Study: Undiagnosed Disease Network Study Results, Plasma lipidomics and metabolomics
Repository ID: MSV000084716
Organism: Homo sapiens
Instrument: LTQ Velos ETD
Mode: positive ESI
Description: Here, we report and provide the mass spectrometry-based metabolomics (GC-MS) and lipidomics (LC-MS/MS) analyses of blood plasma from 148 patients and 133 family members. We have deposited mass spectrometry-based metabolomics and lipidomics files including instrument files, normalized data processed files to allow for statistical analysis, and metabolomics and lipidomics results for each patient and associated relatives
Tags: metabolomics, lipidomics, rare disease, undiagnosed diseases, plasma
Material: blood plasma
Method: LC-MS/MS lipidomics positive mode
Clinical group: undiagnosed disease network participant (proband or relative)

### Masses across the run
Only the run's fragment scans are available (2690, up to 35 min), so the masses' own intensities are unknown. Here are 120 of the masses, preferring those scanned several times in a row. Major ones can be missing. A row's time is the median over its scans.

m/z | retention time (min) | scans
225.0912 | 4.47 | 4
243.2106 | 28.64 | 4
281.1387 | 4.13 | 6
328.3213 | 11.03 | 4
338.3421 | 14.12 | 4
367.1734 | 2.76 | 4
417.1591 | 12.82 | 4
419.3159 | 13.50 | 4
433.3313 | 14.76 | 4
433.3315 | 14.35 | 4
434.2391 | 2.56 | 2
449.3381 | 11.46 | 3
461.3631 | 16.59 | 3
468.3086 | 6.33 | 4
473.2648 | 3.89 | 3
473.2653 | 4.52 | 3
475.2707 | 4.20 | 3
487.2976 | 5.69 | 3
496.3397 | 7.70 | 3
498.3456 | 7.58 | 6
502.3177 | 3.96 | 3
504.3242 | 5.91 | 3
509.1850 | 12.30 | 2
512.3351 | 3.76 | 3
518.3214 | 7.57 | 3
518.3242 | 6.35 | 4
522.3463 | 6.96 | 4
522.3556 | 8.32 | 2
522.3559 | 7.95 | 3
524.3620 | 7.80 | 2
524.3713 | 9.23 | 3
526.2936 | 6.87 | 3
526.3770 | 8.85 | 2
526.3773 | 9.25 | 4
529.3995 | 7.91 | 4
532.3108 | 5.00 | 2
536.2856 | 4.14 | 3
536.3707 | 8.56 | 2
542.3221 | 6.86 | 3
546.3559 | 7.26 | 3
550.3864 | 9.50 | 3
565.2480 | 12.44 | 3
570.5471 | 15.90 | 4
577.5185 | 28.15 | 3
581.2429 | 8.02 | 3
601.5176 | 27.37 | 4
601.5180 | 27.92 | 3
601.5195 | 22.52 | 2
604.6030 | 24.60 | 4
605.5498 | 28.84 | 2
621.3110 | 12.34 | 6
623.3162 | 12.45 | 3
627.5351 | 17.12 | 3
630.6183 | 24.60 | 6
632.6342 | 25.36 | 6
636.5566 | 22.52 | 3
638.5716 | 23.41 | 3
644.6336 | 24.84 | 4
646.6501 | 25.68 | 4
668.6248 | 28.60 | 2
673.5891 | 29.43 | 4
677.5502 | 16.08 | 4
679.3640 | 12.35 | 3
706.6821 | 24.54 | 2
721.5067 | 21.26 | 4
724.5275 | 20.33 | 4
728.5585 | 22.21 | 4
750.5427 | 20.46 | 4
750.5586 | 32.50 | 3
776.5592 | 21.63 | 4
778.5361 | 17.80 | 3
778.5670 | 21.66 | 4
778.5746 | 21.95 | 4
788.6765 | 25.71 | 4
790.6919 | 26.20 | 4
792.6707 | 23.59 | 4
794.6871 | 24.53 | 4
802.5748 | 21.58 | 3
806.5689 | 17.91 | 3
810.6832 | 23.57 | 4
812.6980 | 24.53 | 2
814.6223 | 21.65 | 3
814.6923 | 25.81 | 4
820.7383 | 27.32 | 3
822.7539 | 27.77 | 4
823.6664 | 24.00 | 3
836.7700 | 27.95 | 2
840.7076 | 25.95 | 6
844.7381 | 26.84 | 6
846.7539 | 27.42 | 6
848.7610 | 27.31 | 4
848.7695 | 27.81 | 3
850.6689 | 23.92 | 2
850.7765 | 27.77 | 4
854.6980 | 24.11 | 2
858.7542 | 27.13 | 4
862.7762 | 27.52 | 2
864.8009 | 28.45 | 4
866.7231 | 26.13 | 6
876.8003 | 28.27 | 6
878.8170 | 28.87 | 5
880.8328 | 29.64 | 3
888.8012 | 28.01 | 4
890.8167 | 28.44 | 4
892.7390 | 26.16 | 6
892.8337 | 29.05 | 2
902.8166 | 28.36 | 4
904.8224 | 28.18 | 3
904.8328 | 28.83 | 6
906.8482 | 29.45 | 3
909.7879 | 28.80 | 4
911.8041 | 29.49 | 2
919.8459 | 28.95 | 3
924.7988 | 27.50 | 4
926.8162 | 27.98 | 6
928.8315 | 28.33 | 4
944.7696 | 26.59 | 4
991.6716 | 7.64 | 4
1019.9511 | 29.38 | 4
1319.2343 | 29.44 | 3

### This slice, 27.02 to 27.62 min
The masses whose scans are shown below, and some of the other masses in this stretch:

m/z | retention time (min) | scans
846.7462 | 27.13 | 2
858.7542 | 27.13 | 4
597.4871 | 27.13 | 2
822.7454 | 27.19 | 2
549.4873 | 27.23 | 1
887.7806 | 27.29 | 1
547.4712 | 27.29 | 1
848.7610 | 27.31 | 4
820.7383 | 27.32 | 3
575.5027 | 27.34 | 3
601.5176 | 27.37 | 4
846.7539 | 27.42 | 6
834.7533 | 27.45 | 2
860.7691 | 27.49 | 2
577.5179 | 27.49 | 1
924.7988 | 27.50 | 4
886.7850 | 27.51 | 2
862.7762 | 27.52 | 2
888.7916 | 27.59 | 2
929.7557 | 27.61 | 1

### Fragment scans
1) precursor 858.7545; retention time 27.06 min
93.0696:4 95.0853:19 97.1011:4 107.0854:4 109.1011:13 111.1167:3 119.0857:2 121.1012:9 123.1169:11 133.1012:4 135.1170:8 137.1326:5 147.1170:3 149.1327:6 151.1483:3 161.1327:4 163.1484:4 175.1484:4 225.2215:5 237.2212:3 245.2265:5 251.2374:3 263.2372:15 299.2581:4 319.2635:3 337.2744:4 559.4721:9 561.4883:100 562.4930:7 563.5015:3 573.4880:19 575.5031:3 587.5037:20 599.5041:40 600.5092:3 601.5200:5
Level 3: TG 51:4 | C54H96O6 | [M+NH4]+.
Annotated peaks:
93.0696: C7H9+
95.0853: C7H11+
109.1011: C8H13+
121.1012: C9H13+
123.1169: C9H15+
135.1170: C10H15+
137.1326: C10H17+
149.1327: C11H17+
161.1327: C12H17+
225.2215: C15H29O+
245.2265: C18H29+
263.2372: C18H31O+
559.4721: C36H63O4+
561.4883: C36H65O4+
573.4880: C37H65O4+
587.5037: C38H67O4+
599.5041: C39H67O4+
601.5200: C39H69O4+

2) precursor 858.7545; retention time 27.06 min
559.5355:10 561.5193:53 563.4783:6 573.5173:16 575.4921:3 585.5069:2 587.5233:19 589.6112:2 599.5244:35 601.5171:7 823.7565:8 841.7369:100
Best ion formula, uncertain: C54H100NO6+.

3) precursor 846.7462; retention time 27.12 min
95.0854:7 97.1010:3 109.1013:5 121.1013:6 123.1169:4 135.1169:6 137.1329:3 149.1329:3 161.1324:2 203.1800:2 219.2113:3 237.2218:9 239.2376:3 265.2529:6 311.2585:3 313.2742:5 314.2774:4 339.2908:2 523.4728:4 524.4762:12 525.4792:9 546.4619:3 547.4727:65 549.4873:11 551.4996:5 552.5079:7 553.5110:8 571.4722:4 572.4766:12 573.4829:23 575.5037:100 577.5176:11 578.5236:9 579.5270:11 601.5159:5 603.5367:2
Best ion formula, uncertain: C53H98NO6+.

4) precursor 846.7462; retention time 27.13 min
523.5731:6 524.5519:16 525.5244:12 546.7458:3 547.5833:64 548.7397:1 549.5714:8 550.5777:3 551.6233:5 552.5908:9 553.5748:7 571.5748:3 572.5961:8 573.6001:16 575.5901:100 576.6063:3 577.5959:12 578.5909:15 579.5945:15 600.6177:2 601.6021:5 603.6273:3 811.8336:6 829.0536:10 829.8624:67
Best ion formula, uncertain: C53H98NO6+. The selected precursor is its M+2 isotope peak.

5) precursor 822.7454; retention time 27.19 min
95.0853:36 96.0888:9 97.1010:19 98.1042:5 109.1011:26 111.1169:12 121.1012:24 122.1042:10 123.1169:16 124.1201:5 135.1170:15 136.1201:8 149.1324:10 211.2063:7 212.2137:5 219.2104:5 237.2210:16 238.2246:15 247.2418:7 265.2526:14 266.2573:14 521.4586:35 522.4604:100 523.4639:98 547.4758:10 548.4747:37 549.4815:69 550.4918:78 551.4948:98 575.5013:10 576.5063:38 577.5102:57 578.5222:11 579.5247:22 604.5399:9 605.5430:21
Composition C51H98NO6+; not identified further. The selected precursor is its M+2 isotope peak.

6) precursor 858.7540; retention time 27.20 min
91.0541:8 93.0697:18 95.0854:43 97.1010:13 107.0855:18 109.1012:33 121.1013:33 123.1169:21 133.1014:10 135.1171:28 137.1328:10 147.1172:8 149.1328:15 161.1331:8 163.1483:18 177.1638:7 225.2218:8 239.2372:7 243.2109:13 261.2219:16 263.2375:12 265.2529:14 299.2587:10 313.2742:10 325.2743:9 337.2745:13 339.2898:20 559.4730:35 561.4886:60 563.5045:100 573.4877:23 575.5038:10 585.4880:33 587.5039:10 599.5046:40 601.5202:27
[M+NH4]+ of TG 51:4, C54H96O6 (rule-based lipid annotation).
Annotated peaks:
91.0541: C7H7+
93.0697: C7H9+
95.0854: C7H11+
97.1010: C7H13+
107.0855: C8H11+
109.1012: C8H13+
121.1013: C9H13+
123.1169: C9H15+
133.1014: C10H13+
135.1171: C10H15+
137.1328: C10H17+
147.1172: C11H15+
149.1328: C11H17+
161.1331: C12H17+
163.1483: C12H19+
177.1638: C13H21+
225.2218: C15H29O+
239.2372: C16H31O+
243.2109: C18H27+
261.2219: C18H29O+
263.2375: C18H31O+
265.2529: C18H33O+
299.2587: C18H35O3+
313.2742: C19H37O3+
325.2743: C20H37O3+
337.2745: C21H37O3+
339.2898: C21H39O3+
559.4730: C36H63O4+
561.4886: C36H65O4+
563.5045: C36H67O4+
573.4877: C37H65O4+
575.5038: C37H67O4+
585.4880: C38H65O4+
587.5039: C38H67O4+
599.5046: C39H67O4+
601.5202: C39H69O4+

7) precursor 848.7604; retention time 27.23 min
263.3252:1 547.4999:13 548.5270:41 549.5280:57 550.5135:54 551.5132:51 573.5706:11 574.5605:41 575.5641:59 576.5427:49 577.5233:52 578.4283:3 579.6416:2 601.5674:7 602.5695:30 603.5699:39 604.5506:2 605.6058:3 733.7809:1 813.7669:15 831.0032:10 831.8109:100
Best ion formula, uncertain: C53H100NO6+. The selected precursor is its M+2 isotope peak.

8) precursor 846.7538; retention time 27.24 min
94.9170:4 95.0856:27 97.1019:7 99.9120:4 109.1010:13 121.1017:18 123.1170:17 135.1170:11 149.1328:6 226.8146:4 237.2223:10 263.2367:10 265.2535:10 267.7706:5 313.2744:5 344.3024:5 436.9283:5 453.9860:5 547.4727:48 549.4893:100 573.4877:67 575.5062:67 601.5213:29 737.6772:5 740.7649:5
Lipid: TG 50:3 (C53H96O6, [M+NH4]+). Only the total of carbons and double bonds is known.
Annotated peaks:
95.0856: C7H11+
97.1019: C7H13+
109.1010: C8H13+
121.1017: C9H13+
123.1170: C9H15+
135.1170: C10H15+
149.1328: C11H17+
237.2223: C16H29O+
263.2367: C18H31O+
265.2535: C18H33O+
313.2744: C19H37O3+
547.4727: C35H63O4+
549.4893: C35H65O4+
573.4877: C37H65O4+
740.7649: C51H98NO+ loss of C2H2O5

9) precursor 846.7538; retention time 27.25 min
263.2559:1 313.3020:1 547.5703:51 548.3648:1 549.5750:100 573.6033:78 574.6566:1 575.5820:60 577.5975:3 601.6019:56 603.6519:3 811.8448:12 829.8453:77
Composition C53H100NO6+; not identified further. This scan alone may not settle the call.

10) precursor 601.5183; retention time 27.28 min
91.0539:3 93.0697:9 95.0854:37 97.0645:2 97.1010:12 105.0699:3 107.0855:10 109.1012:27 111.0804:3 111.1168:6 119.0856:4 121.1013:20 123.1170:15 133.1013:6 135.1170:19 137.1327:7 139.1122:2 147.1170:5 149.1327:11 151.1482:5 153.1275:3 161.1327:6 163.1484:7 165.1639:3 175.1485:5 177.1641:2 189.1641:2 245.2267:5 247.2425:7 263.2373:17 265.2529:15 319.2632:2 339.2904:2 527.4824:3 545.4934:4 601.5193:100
Best ion formula, uncertain: C39H69O4+. Estimated probability 0.85.
Annotated peaks:
91.0539: C7H7+
93.0697: C7H9+
95.0854: C7H11+
97.0645: C6H9O+
97.1010: C7H13+
105.0699: C8H9+
107.0855: C8H11+
109.1012: C8H13+
111.0804: C7H11O+
111.1168: C8H15+
119.0856: C9H11+
121.1013: C9H13+
123.1170: C9H15+
133.1013: C10H13+
135.1170: C10H15+
137.1327: C10H17+
139.1122: C9H15O+
147.1170: C11H15+
149.1327: C11H17+
151.1482: C11H19+
153.1275: C10H17O+
161.1327: C12H17+
163.1484: C12H19+
165.1639: C12H21+
175.1485: C13H19+
177.1641: C13H21+
189.1641: C14H21+
245.2267: C18H29+
247.2425: C18H31+
263.2373: C18H31O+
265.2529: C18H33O+
319.2632: C21H35O2+
339.2904: C21H39O3+
527.4824: C36H63O2+ loss of C3H6O2
545.4934: C36H65O3+ loss of C3H4O
601.5193: C39H69O4+ (precursor)

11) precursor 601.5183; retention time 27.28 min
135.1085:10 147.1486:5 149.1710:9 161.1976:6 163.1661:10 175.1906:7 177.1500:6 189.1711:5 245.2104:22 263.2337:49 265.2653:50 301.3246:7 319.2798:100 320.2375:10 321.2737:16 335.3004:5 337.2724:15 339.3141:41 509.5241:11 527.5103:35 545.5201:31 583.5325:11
Best ion formula, uncertain: C39H69O4+.

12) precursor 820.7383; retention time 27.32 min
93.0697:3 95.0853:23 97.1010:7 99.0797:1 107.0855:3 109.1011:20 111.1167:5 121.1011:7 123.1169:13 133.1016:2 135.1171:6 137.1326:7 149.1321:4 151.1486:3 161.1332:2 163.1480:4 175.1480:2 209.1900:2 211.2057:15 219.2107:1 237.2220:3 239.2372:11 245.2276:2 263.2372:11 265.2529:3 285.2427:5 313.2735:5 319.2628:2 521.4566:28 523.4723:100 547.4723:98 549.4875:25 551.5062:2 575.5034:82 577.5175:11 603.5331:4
Level 3: TG 48:2 | C51H94O6 | [M+NH4]+.
Annotated peaks:
95.0853: C7H11+
97.1010: C7H13+
109.1011: C8H13+
111.1167: C8H15+
121.1011: C9H13+
123.1169: C9H15+
135.1171: C10H15+
137.1326: C10H17+
149.1321: C11H17+
211.2057: C14H27O+
239.2372: C16H31O+
263.2372: C18H31O+
285.2427: C17H33O3+
313.2735: C19H37O3+
521.4566: C33H61O4+
523.4723: C33H63O4+
547.4723: C35H63O4+
549.4875: C35H65O4+
575.5034: C37H67O4+
577.5175: C37H69O4+
603.5331: C39H71O4+

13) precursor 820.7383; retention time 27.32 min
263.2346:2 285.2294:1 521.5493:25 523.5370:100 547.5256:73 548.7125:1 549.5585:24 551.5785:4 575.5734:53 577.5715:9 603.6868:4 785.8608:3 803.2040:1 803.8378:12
Best ion formula, uncertain: C51H98NO6+. This scan alone may not settle the call.

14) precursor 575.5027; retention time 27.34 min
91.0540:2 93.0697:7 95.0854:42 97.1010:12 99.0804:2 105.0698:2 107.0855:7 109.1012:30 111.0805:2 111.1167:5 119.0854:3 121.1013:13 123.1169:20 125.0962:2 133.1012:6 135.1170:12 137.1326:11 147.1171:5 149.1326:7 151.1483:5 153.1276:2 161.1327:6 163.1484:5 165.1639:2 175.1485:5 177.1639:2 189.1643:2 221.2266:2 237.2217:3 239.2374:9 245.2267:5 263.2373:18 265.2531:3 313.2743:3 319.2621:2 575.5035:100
Composition C37H67O4+; not identified further. Estimated probability 0.99. Class: Glycerolipids.
Annotated peaks:
91.0540: C7H7+
93.0697: C7H9+
95.0854: C7H11+
97.1010: C7H13+
99.0804: C6H11O+
105.0698: C8H9+
107.0855: C8H11+
109.1012: C8H13+
111.0805: C7H11O+
111.1167: C8H15+
119.0854: C9H11+
121.1013: C9H13+
123.1169: C9H15+
125.0962: C8H13O+
133.1012: C10H13+
135.1170: C10H15+
137.1326: C10H17+
147.1171: C11H15+
149.1326: C11H17+
151.1483: C11H19+
153.1276: C10H17O+
161.1327: C12H17+
163.1484: C12H19+
165.1639: C12H21+
175.1485: C13H19+
177.1639: C13H21+
189.1643: C14H21+
221.2266: C16H29+
237.2217: C16H29O+
239.2374: C16H31O+
245.2267: C18H29+
263.2373: C18H31O+
265.2531: C18H33O+
313.2743: C19H37O3+
575.5035: C37H67O4+ (precursor)

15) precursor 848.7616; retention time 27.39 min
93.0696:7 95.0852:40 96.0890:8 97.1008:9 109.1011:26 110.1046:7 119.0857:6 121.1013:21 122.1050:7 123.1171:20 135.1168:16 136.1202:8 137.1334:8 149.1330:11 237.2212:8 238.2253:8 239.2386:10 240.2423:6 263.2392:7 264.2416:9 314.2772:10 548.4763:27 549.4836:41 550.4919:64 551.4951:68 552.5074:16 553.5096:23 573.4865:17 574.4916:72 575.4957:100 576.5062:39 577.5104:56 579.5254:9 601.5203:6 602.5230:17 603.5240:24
Composition C53H100NO6+; not identified further. The selected precursor is its M+2 isotope peak.

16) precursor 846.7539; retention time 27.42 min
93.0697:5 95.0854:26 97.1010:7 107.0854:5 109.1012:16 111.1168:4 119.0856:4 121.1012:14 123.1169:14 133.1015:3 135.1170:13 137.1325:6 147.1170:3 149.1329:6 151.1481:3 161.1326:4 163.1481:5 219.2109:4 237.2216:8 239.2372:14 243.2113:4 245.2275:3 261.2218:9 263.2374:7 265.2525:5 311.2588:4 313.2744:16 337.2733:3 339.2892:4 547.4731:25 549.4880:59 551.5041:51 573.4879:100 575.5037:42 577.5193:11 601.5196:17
[M+NH4]+ of TG 50:3, C53H96O6 (rule-based lipid annotation).
Annotated peaks:
93.0697: C7H9+
95.0854: C7H11+
97.1010: C7H13+
107.0854: C8H11+
109.1012: C8H13+
111.1168: C8H15+
121.1012: C9H13+
123.1169: C9H15+
135.1170: C10H15+
137.1325: C10H17+
149.1329: C11H17+
163.1481: C12H19+
219.2109: C16H27+
237.2216: C16H29O+
239.2372: C16H31O+
243.2113: C18H27+
261.2218: C18H29O+
263.2374: C18H31O+
265.2525: C18H33O+
313.2744: C19H37O3+
547.4731: C35H63O4+
549.4880: C35H65O4+
551.5041: C35H67O4+
573.4879: C37H65O4+
575.5037: C37H67O4+
577.5193: C37H69O4+
601.5196: C39H69O4+

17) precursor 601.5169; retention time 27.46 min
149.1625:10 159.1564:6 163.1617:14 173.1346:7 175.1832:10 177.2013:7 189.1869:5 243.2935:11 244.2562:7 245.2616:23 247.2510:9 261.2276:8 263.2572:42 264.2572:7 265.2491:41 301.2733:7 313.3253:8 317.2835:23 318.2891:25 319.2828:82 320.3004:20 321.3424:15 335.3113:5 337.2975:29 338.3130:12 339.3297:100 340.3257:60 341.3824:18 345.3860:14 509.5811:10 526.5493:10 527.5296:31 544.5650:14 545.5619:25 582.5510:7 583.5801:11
Best ion formula, uncertain: C39H69O4+. This scan alone may not settle the call.

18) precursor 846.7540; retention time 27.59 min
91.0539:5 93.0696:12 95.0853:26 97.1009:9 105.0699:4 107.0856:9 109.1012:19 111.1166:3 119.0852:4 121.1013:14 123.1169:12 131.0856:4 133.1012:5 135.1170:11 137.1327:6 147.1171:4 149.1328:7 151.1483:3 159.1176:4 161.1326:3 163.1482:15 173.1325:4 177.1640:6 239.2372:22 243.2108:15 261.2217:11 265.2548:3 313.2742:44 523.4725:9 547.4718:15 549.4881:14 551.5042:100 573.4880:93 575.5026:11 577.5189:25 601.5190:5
Lipid: TG 50:3 (C53H96O6, [M+NH4]+). Sum composition; the individual chains are not resolved.
Annotated peaks:
91.0539: C7H7+
93.0696: C7H9+
95.0853: C7H11+
97.1009: C7H13+
107.0856: C8H11+
109.1012: C8H13+
121.1013: C9H13+
123.1169: C9H15+
131.0856: C10H11+
133.1012: C10H13+
135.1170: C10H15+
137.1327: C10H17+
147.1171: C11H15+
149.1328: C11H17+
163.1482: C12H19+
173.1325: C13H17+
177.1640: C13H21+
239.2372: C16H31O+
243.2108: C18H27+
261.2217: C18H29O+
313.2742: C19H37O3+
523.4725: C33H63O4+
547.4718: C35H63O4+
549.4881: C35H65O4+
551.5042: C35H67O4+
573.4880: C37H65O4+
575.5026: C37H67O4+
577.5189: C37H69O4+
601.5190: C39H69O4+

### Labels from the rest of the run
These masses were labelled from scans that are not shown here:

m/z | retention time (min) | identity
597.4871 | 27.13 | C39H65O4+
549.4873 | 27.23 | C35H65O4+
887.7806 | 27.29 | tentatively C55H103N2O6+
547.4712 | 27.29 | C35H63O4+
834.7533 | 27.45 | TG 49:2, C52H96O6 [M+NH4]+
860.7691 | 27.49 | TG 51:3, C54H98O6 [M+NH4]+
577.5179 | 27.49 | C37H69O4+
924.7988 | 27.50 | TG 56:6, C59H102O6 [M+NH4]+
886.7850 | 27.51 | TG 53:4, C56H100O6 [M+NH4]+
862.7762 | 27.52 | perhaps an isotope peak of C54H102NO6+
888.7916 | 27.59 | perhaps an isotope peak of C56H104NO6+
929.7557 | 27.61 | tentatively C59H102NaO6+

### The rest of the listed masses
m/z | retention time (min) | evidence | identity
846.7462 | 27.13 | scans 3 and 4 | perhaps an isotope peak of C53H98NO6+
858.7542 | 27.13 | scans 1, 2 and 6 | TG 51:4, C54H96O6 [M+NH4]+
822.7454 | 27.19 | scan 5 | perhaps an isotope peak of C51H98NO6+
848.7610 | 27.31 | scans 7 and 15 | perhaps an isotope peak of C53H100NO6+
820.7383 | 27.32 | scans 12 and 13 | TG 48:2, C51H94O6 [M+NH4]+
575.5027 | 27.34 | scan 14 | C37H67O4+
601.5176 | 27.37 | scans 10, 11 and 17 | tentatively C39H69O4+
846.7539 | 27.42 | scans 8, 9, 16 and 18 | TG 50:3, C53H96O6 [M+NH4]+